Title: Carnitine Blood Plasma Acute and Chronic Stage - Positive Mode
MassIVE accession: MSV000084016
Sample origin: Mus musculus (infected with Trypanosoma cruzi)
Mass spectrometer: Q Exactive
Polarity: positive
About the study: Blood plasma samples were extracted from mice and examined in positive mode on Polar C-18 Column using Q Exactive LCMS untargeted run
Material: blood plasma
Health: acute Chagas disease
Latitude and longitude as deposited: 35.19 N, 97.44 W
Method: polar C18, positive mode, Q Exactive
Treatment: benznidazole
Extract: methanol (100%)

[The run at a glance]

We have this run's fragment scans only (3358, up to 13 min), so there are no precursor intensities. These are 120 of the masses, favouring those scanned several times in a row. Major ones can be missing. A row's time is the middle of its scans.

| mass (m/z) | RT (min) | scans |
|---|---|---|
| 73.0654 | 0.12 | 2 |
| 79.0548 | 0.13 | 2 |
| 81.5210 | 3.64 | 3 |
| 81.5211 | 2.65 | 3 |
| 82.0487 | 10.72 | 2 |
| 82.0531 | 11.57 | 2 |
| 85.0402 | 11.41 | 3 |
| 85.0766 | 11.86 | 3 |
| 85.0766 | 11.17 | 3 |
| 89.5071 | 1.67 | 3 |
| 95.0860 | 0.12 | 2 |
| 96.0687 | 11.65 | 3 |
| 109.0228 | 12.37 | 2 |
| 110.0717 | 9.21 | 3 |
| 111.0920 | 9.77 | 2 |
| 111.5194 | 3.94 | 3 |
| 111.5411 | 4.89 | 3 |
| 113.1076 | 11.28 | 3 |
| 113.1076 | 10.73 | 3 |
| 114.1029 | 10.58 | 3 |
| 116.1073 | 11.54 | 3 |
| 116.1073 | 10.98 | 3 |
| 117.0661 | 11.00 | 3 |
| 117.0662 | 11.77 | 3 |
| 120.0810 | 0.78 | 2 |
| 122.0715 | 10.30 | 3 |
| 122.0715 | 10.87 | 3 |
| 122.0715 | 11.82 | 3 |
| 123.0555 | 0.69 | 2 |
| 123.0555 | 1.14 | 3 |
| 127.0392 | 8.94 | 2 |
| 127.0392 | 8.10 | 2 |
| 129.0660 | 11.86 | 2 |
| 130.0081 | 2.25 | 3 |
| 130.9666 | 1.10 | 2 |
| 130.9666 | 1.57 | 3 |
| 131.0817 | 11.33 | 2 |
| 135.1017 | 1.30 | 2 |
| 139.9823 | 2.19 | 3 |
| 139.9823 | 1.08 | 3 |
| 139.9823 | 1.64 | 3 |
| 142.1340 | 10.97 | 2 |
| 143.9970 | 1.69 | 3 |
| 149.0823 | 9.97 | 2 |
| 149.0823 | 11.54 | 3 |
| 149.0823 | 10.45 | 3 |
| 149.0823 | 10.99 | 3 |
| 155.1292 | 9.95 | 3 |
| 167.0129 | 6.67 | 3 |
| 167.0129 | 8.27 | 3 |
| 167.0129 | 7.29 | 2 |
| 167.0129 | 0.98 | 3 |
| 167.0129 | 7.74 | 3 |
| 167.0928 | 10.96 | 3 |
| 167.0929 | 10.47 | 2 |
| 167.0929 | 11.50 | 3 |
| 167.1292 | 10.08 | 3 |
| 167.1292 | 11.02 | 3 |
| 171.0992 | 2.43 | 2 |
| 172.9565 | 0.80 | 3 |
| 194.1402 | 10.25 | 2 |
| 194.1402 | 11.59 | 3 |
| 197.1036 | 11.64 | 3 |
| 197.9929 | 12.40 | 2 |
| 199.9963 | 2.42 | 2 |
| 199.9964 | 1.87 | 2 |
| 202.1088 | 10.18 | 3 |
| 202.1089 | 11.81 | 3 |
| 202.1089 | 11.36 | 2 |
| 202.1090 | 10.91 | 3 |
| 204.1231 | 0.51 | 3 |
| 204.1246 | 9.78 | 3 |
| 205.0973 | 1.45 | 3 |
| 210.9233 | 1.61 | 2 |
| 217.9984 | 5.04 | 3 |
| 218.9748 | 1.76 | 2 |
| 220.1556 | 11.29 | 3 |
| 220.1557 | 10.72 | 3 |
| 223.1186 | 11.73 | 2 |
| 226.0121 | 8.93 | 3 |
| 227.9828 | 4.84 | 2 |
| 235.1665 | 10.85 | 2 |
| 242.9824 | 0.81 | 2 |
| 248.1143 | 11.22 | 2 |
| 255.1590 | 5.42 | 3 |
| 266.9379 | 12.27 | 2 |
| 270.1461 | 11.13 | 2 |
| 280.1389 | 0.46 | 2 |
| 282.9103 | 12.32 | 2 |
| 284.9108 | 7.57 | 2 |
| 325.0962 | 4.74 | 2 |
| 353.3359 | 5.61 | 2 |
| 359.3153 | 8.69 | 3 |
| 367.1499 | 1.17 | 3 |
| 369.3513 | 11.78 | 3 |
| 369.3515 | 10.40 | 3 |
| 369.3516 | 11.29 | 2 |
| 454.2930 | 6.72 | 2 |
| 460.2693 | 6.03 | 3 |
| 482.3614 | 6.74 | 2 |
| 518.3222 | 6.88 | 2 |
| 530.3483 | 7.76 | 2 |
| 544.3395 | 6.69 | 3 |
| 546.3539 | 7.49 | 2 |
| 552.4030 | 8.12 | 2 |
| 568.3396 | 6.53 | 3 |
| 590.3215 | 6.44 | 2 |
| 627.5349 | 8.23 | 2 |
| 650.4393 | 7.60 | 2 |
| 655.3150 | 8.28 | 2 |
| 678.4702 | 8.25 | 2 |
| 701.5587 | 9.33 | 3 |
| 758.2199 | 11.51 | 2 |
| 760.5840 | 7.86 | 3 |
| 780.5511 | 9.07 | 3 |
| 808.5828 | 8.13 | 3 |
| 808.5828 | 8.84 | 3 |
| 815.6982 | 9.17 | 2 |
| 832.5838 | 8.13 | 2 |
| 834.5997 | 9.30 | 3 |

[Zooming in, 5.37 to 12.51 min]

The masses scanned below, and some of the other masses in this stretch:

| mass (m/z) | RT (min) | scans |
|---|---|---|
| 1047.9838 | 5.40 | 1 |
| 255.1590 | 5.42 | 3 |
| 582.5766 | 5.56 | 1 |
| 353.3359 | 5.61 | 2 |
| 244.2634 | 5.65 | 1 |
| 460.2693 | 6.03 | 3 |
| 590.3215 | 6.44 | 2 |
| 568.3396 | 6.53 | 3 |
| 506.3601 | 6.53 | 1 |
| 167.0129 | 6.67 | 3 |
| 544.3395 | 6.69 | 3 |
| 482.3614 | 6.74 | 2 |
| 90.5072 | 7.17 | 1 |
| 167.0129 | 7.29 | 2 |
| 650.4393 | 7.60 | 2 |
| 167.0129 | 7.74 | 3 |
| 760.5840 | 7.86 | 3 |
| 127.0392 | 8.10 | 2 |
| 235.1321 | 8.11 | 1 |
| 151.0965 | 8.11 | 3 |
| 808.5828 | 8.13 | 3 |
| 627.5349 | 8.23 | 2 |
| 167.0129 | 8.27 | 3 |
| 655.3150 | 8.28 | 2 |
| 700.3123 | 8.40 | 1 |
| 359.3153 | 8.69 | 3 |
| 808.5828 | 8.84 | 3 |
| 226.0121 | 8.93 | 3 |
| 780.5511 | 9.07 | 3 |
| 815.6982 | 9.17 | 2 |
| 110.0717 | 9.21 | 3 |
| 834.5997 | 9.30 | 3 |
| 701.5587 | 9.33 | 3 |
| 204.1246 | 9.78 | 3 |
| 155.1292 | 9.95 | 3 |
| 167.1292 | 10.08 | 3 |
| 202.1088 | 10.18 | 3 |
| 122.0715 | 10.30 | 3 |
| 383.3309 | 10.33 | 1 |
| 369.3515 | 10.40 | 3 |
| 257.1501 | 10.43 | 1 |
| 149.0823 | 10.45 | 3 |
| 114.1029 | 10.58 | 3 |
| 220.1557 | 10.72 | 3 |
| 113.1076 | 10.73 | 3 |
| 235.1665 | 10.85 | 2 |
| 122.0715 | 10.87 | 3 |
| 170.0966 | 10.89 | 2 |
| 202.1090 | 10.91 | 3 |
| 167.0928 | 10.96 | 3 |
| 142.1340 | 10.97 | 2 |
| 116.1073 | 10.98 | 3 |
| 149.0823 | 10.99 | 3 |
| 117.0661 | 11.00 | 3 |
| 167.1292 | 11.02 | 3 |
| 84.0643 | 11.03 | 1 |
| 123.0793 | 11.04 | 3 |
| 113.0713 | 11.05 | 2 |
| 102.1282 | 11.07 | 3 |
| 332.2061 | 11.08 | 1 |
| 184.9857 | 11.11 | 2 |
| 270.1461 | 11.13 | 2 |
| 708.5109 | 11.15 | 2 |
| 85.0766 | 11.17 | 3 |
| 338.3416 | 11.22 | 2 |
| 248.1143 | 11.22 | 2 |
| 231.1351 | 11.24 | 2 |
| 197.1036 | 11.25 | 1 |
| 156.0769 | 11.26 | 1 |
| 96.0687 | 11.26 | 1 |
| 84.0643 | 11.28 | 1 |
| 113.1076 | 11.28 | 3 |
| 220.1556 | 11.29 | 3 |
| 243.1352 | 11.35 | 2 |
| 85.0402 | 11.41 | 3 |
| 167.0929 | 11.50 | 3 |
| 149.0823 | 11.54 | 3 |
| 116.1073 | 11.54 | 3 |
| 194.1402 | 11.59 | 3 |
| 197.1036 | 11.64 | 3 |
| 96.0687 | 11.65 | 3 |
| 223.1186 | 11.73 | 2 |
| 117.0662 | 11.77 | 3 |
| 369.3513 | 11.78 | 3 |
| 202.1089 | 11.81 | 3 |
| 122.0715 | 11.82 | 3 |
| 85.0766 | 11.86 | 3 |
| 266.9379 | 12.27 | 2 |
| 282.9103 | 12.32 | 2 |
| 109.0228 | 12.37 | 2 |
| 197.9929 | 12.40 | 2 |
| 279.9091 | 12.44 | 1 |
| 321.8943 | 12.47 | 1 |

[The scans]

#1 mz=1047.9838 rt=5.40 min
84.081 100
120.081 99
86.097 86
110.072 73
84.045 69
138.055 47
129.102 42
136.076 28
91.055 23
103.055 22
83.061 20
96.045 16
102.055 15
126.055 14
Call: Fragments with one fitting formula: 120.081 C8H10N+, 110.072 C5H8N3+, 103.055 C8H7+, 102.055 C4H8NO2+, 96.045 C5H6NO+, 91.055 C7H7+, 86.097 C5H12N+, 84.081 C5H10N+, 84.045 C4H6NO+, 83.061 C4H7N2+.

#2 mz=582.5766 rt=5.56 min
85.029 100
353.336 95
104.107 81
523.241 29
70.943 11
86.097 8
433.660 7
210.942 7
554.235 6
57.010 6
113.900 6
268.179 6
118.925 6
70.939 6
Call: Fragments with one fitting formula: 104.107 C5H14NO+, 86.097 C5H12N+, 85.029 C4H5O2+.

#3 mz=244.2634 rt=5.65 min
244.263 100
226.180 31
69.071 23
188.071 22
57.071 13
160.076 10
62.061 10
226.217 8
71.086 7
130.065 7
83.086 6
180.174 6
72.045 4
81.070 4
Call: Ion formula C15H34NO+; adduct and structure open.

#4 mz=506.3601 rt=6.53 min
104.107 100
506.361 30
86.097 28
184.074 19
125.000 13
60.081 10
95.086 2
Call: Likely the lipid LPC O-18:2 (C26H52NO6P, [M+H]+).
Assigned peaks: 60.081 C3H10N+; 86.097 C5H12N+; 104.107 C5H14NO+; 125.000 C2H6O4P+; 184.074 C5H15NO4P+; 506.361 precursor

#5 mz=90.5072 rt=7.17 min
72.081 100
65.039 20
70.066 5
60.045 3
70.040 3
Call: Not annotated.

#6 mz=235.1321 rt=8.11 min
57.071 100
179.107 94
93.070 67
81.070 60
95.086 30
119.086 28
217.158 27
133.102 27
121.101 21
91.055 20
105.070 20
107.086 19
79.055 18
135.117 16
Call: Ion formula probably C14H19O3+. A better scan would help confirm this.
Assigned peaks: 57.071 C4H9+; 79.055 C6H7+; 81.070 C6H9+; 91.055 C7H7+; 93.070 C7H9+; 95.086 C7H11+; 105.070 C8H9+; 107.086 C8H11+; 119.086 C9H11+; 121.101 C9H13+; 133.102 C10H13+; 135.117 C10H15+; 179.107 C11H15O2+ (C3H4O lost)

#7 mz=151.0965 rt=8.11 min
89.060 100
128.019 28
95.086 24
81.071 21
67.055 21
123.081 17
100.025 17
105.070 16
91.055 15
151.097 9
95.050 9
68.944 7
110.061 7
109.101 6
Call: Likely Triethylene glycol, OCCOCCOCCO (C6H14O4, [M+H]+).

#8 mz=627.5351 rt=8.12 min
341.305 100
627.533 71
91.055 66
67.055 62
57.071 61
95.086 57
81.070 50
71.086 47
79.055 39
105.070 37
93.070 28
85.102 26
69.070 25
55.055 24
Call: Ion formula probably C41H71O4+.
Assigned peaks: 55.055 C4H7+; 57.071 C4H9+; 67.055 C5H7+; 69.070 C5H9+; 71.086 C5H11+; 79.055 C6H7+; 81.070 C6H9+; 85.102 C6H13+; 91.055 C7H7+; 93.070 C7H9+; 95.086 C7H11+; 105.070 C8H9+; 341.305 C21H41O3+; 627.533 precursor

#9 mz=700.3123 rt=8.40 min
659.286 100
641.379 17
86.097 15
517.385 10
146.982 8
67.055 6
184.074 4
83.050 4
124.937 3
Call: Fragments with one fitting formula: 86.097 C5H12N+, 67.055 C5H7+.

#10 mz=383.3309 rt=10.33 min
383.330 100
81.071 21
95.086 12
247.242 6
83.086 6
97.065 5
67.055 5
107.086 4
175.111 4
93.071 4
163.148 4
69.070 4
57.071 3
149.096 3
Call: Tentatively 3,5-cholestadien-7-one, CC(C)CCCC(C)C1CCC2C3C(=O)C=C4C=CCCC4(C)C3CCC12C or a related isomer (C27H42O, [M+H]+). Class: Steroids and steroid derivatives.
Assigned peaks: 57.071 C4H9+; 67.055 C5H7+; 69.070 C5H9+; 81.071 C6H9+; 83.086 C6H11+; 93.071 C7H9+; 95.086 C7H11+; 97.065 C6H9O+; 107.086 C8H11+; 149.096 C10H13O+; 163.148 C12H19+; 175.111 C12H15O+; 247.242 C18H31+; 383.330 precursor
Candidates for C27H42O [M+H]+, with the chance of each: 3,5-cholestadien-7-one, CC(C)CCCC(C)C1CCC2C3C(=O)C=C4C=CCCC4(C)C3CCC12C 0.41; CC(C)CCCC(C)C1CCC2C3=CC=C4CC(=O)CCC4(C)C3CCC21C 0.20; CC(C)CCCC(C)C1CCC2C3=CC(=O)C4CC=CCC4(C)C3CCC21C 0.06; something else 0.33

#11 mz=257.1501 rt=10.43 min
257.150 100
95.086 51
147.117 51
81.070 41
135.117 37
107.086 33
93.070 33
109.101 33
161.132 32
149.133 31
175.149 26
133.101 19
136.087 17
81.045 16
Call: Fragments with one fitting formula: 161.132 C12H17+, 149.133 C11H17+, 147.117 C11H15+, 136.087 C7H10N3+, 135.117 C10H15+, 133.101 C10H13+, 109.101 C8H13+, 107.086 C8H11+, 95.086 C7H11+, 93.070 C7H9+, 81.070 C6H9+, 81.045 C4H5N2+. Formula candidates: C12H21N2O4+ 0.18.

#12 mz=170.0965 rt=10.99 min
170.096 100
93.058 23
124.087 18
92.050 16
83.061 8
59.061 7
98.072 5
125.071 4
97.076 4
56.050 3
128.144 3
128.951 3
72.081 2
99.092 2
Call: Ion formula C12H12N+; adduct and structure open.

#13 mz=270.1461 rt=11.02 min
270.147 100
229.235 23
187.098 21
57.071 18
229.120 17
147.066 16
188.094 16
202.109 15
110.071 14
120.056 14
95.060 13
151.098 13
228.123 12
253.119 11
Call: Ion formula probably C13H16N7+. A better scan would help confirm this.
Assigned peaks: 57.071 C4H9+; 95.060 C5H7N2+; 110.071 C5H8N3+; 120.056 C6H6N3+; 151.098 C7H11N4+; 187.098 C10H11N4+ (C3H5N3 lost); 188.094 C9H10N5+ (C4H6N2 lost); 202.109 C10H12N5+ (C3H4N2 lost); 229.120 C11H13N6+ (C2H3N lost); 253.119 C13H13N6+ (NH3 lost); 270.147 precursor

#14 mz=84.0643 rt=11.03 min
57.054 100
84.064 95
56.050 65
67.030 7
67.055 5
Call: Neutral losses: HCN to 57.054.

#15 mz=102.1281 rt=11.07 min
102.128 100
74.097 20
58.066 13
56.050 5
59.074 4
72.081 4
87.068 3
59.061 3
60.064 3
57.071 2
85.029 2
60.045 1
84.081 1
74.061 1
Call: [M+H]+ of C6H15N; best candidate, uncertain: Triethylamine, CCN(CC)CC. Class: Organonitrogen compounds.
Assigned peaks: 57.071 C4H9+ (C2H7N lost); 58.066 C3H8N+ (C3H8 lost); 72.081 C4H10N+ (C2H6 lost); 74.097 C4H12N+ (C2H4 lost); 102.128 precursor
Candidates for C6H15N [M+H]+, with the chance of each: Triethylamine, CCN(CC)CC 0.58; N,N-dimethylbutylamine, CCCCN(C)C 0.04; hexylamine, CCCCCCN 0.03; something else 0.35

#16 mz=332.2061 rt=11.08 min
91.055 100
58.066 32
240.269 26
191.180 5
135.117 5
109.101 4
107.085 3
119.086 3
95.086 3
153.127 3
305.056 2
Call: Formula candidates: C16H30NO6+ 0.54. Assuming C16H30NO6+: assigned ions: 191.180 C14H23+, 135.117 C10H15+, 109.101 C8H13+, 91.055 C7H7+, 58.066 C3H8N+.

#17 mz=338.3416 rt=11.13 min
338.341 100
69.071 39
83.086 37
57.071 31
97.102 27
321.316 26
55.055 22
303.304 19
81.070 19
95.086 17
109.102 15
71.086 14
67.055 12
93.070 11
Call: C22H44NO+; most likely C22H43NO as [M+H]+. No structure assigned. Class: Fatty Acyls.
Assigned peaks: 55.055 C4H7+; 57.071 C4H9+; 67.055 C5H7+; 69.071 C5H9+; 71.086 C5H11+; 81.070 C6H9+; 83.086 C6H11+; 93.070 C7H9+; 95.086 C7H11+; 97.102 C7H13+; 109.102 C8H13+; 303.304 C22H39+ (H2O + NH3 lost); 321.316 C22H41O+ (NH3 lost); 338.341 precursor

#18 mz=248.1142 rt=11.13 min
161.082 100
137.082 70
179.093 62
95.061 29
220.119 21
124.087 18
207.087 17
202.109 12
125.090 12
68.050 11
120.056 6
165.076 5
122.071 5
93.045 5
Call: Ion formula probably C11H14N5O2+.
Assigned peaks: 68.050 C4H6N+; 93.045 C5H5N2+; 95.061 C5H7N2+; 120.056 C6H6N3+; 122.071 C6H8N3+; 124.087 C6H10N3+; 137.082 C6H9N4+; 161.082 C8H9N4+ (C3H5NO2 lost); 179.093 C8H11N4O+ (C3H3NO lost); 202.109 C10H12N5+ (CH2O2 lost); 207.087 C9H11N4O2+ (C2H3N lost); 220.119 C10H14N5O+ (CO lost)

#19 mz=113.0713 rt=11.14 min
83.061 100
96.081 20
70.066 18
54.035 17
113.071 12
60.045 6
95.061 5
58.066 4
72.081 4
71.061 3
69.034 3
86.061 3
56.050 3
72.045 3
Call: C5H9N2O+; most likely C5H8N2O as [M+H]+. No structure assigned.
Assigned peaks: 54.035 C3H4N+ (C2H5NO lost); 58.066 C3H8N+ (C2HNO lost); 60.045 C2H6NO+ (C3H3N lost); 70.066 C4H8N+ (HNCO lost); 83.061 C4H7N2+ (CH2O lost); 95.061 C5H7N2+ (H2O lost); 113.071 precursor

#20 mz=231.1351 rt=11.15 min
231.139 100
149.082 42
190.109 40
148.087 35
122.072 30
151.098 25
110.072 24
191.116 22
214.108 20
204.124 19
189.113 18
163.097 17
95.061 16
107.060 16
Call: Neutral losses: NH3 to 214.108, HCN to 204.124. Formula candidates: C11H15N6+ 0.72. Assuming C11H15N6+: fragments: 214.108 C11H12N5+, 204.124 C10H14N5+, 190.109 C9H12N5+, 189.113 C10H13N4+, 163.097 C8H11N4+, 151.098 C7H11N4+, 149.082 C7H9N4+, 148.087 C8H10N3+, 122.072 C6H8N3+, 110.072 C5H8N3+, 107.060 C6H7N2+, 95.061 C5H7N2+.

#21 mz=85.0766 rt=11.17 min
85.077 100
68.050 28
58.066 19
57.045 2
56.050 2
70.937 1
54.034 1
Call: C4H9N2+; most likely C4H8N2 as [M+H]+. No structure assigned.
Assigned peaks: 56.050 C3H6N+ (CH3N lost); 57.045 C2H5N2+ (C2H4 lost); 58.066 C3H8N+ (HCN lost); 68.050 C4H6N+ (NH3 lost); 85.077 precursor
Candidates for C4H8N2 [M+H]+, with the chance of each: 4-aminobutanenitrile, N#CCCCN 0.11; 2-methylpropane-1,3-diimine, CC(C=N)C=N 0.04; something else 0.85

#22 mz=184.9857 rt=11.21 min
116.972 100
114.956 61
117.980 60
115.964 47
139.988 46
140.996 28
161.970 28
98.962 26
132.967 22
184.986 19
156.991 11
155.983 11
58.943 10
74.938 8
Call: Likely inorganic or metal-containing ion.

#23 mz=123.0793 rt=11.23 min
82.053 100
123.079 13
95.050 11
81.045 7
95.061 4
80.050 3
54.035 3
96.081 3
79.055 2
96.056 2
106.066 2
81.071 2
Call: Fragments with one fitting formula: 95.050 C6H7O+, 81.045 C4H5N2+.

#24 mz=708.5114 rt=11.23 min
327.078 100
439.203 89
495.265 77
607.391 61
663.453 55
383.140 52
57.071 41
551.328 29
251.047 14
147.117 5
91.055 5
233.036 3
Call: Neutral losses: C2H7N to 663.453. Fragments with one fitting formula: 147.117 C11H15+, 91.055 C7H7+, 57.071 C4H9+.

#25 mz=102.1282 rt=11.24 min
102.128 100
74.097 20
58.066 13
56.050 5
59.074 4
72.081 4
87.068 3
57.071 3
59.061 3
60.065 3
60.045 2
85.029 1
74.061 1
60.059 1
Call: [M+H]+ of C6H15N; best candidate, uncertain: Triethylamine, CCN(CC)CC. Class: Organonitrogen compounds.
Assigned peaks: 57.071 C4H9+ (C2H7N lost); 58.066 C3H8N+ (C3H8 lost); 72.081 C4H10N+ (C2H6 lost); 74.097 C4H12N+ (C2H4 lost); 102.128 precursor
Candidates for C6H15N [M+H]+, with the chance of each: Triethylamine, CCN(CC)CC 0.58; N,N-dimethylbutylamine, CCCCN(C)C 0.04; hexylamine, CCCCCCN 0.03; something else 0.35

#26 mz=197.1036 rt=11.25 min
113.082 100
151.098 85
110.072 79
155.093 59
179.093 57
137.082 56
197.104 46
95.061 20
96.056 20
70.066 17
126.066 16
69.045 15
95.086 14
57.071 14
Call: Ion formula probably C8H13N4O2+.
Assigned peaks: 57.071 C4H9+; 69.045 C3H5N2+; 70.066 C4H8N+; 95.061 C5H7N2+; 96.056 C4H6N3+; 110.072 C5H8N3+ (C3H5NO2 lost); 113.082 C4H9N4+ (C4H4O2 lost); 126.066 C5H8N3O+ (C3H5NO lost); 137.082 C6H9N4+ (C2H4O2 lost); 151.098 C7H11N4+ (CH2O2 lost); 155.093 C6H11N4O+ (C2H2O lost); 179.093 C8H11N4O+ (H2O lost); 197.104 precursor

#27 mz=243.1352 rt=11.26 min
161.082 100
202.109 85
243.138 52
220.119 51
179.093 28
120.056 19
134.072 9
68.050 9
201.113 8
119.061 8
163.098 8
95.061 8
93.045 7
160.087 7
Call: Fragments with one fitting formula: 160.087 C9H10N3+, 134.072 C7H8N3+, 120.056 C6H6N3+, 95.061 C5H7N2+, 93.045 C5H5N2+, 68.050 C4H6N+.

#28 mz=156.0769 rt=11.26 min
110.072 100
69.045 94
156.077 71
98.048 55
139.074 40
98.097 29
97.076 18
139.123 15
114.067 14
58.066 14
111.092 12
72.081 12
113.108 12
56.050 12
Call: C6H10N3O2+; most likely C6H9N3O2 as [M+H]+. No structure assigned.
Assigned peaks: 56.050 C3H6N+; 58.066 C3H8N+ (C3H2N2O2 lost); 69.045 C3H5N2+ (C3H5NO2 lost); 72.081 C4H10N+ (C2N2O2 lost); 97.076 C5H9N2+ (CHNO2 lost); 110.072 C5H8N3+ (CH2O2 lost); 114.067 C4H8N3O+ (C2H2O lost); 139.074 C6H9N3O+•; 156.077 precursor
Candidates for C6H9N3O2 [M+H]+, with the chance of each: histidine, NC(Cc1c[nH]cn1)C(=O)O 0.13; 3-(1-Pyrazolyl)-alanine, NC(Cn1cccn1)C(=O)O 0.07; 2-(pyrazol-1-ylamino)propanoic acid, CC(Nn1cccn1)C(=O)O 0.07; something else 0.73

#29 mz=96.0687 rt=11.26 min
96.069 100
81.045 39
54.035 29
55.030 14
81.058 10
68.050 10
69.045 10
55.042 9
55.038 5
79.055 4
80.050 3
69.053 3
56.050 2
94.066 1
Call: Fragments with one fitting formula: 81.045 C4H5N2+, 80.050 C5H6N+, 69.045 C3H5N2+, 68.050 C4H6N+, 56.050 C3H6N+, 55.030 C2H3N2+, 54.035 C3H4N+.

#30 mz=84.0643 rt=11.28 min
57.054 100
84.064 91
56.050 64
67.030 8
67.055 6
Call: Neutral losses: HCN to 57.054.

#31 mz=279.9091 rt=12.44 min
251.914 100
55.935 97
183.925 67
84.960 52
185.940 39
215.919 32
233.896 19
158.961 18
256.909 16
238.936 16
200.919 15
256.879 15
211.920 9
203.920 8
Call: Likely inorganic or metal-containing ion.

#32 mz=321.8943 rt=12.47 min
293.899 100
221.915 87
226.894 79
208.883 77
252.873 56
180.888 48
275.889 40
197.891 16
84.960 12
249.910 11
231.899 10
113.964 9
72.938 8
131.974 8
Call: Likely inorganic or metal-containing ion.

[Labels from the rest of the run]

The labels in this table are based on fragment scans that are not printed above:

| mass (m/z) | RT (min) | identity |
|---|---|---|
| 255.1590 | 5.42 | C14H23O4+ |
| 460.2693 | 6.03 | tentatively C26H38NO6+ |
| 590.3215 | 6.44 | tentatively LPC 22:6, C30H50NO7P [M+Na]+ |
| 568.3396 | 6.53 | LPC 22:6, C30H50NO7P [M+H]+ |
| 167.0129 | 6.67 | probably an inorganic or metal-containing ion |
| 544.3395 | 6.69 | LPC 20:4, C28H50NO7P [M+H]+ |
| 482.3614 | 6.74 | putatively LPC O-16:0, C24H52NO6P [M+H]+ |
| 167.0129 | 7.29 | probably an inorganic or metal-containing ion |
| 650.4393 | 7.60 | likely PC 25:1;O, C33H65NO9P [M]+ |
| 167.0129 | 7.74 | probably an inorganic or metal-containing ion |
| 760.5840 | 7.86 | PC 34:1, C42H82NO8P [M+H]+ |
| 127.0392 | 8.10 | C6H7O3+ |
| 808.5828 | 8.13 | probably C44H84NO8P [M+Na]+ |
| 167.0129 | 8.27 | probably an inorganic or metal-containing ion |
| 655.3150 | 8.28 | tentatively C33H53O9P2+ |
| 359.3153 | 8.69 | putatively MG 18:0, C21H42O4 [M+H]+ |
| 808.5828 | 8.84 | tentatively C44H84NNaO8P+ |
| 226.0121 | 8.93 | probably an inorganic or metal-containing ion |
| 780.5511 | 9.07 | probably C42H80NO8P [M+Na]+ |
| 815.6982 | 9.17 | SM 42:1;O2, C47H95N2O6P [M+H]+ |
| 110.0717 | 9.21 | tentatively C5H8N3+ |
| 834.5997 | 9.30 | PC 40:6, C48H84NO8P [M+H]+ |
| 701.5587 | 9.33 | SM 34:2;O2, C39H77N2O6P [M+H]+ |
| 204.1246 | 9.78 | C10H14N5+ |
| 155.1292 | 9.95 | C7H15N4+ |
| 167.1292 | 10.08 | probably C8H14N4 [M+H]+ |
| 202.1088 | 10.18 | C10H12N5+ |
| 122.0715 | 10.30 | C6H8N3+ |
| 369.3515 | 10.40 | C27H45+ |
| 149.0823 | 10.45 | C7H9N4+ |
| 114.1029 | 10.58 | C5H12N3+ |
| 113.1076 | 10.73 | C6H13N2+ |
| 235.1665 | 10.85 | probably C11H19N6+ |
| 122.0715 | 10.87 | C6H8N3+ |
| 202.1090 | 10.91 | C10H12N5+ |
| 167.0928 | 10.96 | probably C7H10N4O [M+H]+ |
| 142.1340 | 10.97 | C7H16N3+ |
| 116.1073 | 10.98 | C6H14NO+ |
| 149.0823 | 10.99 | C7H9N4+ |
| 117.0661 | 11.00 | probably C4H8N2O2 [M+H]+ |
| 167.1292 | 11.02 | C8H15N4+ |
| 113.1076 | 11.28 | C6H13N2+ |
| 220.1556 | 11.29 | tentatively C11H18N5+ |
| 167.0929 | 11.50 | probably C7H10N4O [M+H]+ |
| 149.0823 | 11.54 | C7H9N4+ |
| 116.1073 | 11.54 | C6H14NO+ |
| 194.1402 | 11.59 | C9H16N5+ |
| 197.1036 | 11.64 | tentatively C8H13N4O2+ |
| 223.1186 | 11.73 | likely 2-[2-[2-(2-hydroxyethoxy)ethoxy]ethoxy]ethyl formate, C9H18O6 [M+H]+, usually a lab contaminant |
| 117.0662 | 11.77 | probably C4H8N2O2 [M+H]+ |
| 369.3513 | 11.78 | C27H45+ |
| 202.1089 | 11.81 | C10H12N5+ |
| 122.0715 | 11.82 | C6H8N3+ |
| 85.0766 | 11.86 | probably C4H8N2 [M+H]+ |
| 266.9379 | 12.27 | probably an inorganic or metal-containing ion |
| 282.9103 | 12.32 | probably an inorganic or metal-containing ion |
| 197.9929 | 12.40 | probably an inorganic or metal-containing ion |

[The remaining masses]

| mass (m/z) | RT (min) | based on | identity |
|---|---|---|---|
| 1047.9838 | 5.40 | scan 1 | unknown |
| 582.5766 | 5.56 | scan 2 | unknown |
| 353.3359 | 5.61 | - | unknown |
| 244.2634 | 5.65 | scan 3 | probably C15H34NO+ |
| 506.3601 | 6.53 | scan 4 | likely LPC O-18:2, C26H52NO6P [M+H]+ |
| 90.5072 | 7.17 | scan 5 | unknown |
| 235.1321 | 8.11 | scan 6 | tentatively C14H19O3+ |
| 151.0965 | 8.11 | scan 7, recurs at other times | likely Triethylene glycol, C6H14O4 [M+H]+, usually a lab contaminant (perhaps background, or a peak's tail) |
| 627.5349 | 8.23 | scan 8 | tentatively C41H71O4+ |
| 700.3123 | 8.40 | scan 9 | unknown |
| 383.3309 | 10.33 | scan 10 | tentatively 3,5-cholestadien-7-one or an isomer, C27H42O [M+H]+ |
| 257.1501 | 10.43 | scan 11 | unknown |
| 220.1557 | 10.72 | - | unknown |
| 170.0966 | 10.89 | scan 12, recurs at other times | probably C12H12N+ (perhaps background, or a peak's tail) |
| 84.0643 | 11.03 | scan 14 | unknown |
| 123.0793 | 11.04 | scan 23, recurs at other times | unknown (perhaps background, or a peak's tail) |
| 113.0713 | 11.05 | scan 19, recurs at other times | probably C5H8N2O [M+H]+ (perhaps background, or a peak's tail) |
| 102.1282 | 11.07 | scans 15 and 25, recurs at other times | tentatively Triethylamine, C6H15N [M+H]+, usually a lab contaminant (perhaps background, or a peak's tail) |
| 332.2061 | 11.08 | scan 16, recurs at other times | unknown (perhaps background, or a peak's tail) |
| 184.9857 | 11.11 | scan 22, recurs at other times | probably an inorganic or metal-containing ion (perhaps background, or a peak's tail) |
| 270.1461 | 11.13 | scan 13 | tentatively C13H16N7+ |
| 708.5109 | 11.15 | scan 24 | unknown |
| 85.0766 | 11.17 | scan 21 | probably C4H8N2 [M+H]+ |
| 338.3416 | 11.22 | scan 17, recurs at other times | probably C22H43NO [M+H]+ (perhaps background, or a peak's tail) |
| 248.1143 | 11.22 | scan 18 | tentatively C11H14N5O2+ |
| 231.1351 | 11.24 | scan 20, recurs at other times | unknown (perhaps background, or a peak's tail) |
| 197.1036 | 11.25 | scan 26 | tentatively C8H13N4O2+ |
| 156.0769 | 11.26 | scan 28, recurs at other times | probably C6H9N3O2 [M+H]+ (perhaps background, or a peak's tail) |
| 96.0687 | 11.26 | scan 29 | unknown |
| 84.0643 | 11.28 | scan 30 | unknown |
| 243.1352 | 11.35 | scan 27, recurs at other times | unknown (perhaps background, or a peak's tail) |
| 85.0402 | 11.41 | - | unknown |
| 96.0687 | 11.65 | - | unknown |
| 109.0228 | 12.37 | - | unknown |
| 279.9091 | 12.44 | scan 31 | probably an inorganic or metal-containing ion |
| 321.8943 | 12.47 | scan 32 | probably an inorganic or metal-containing ion |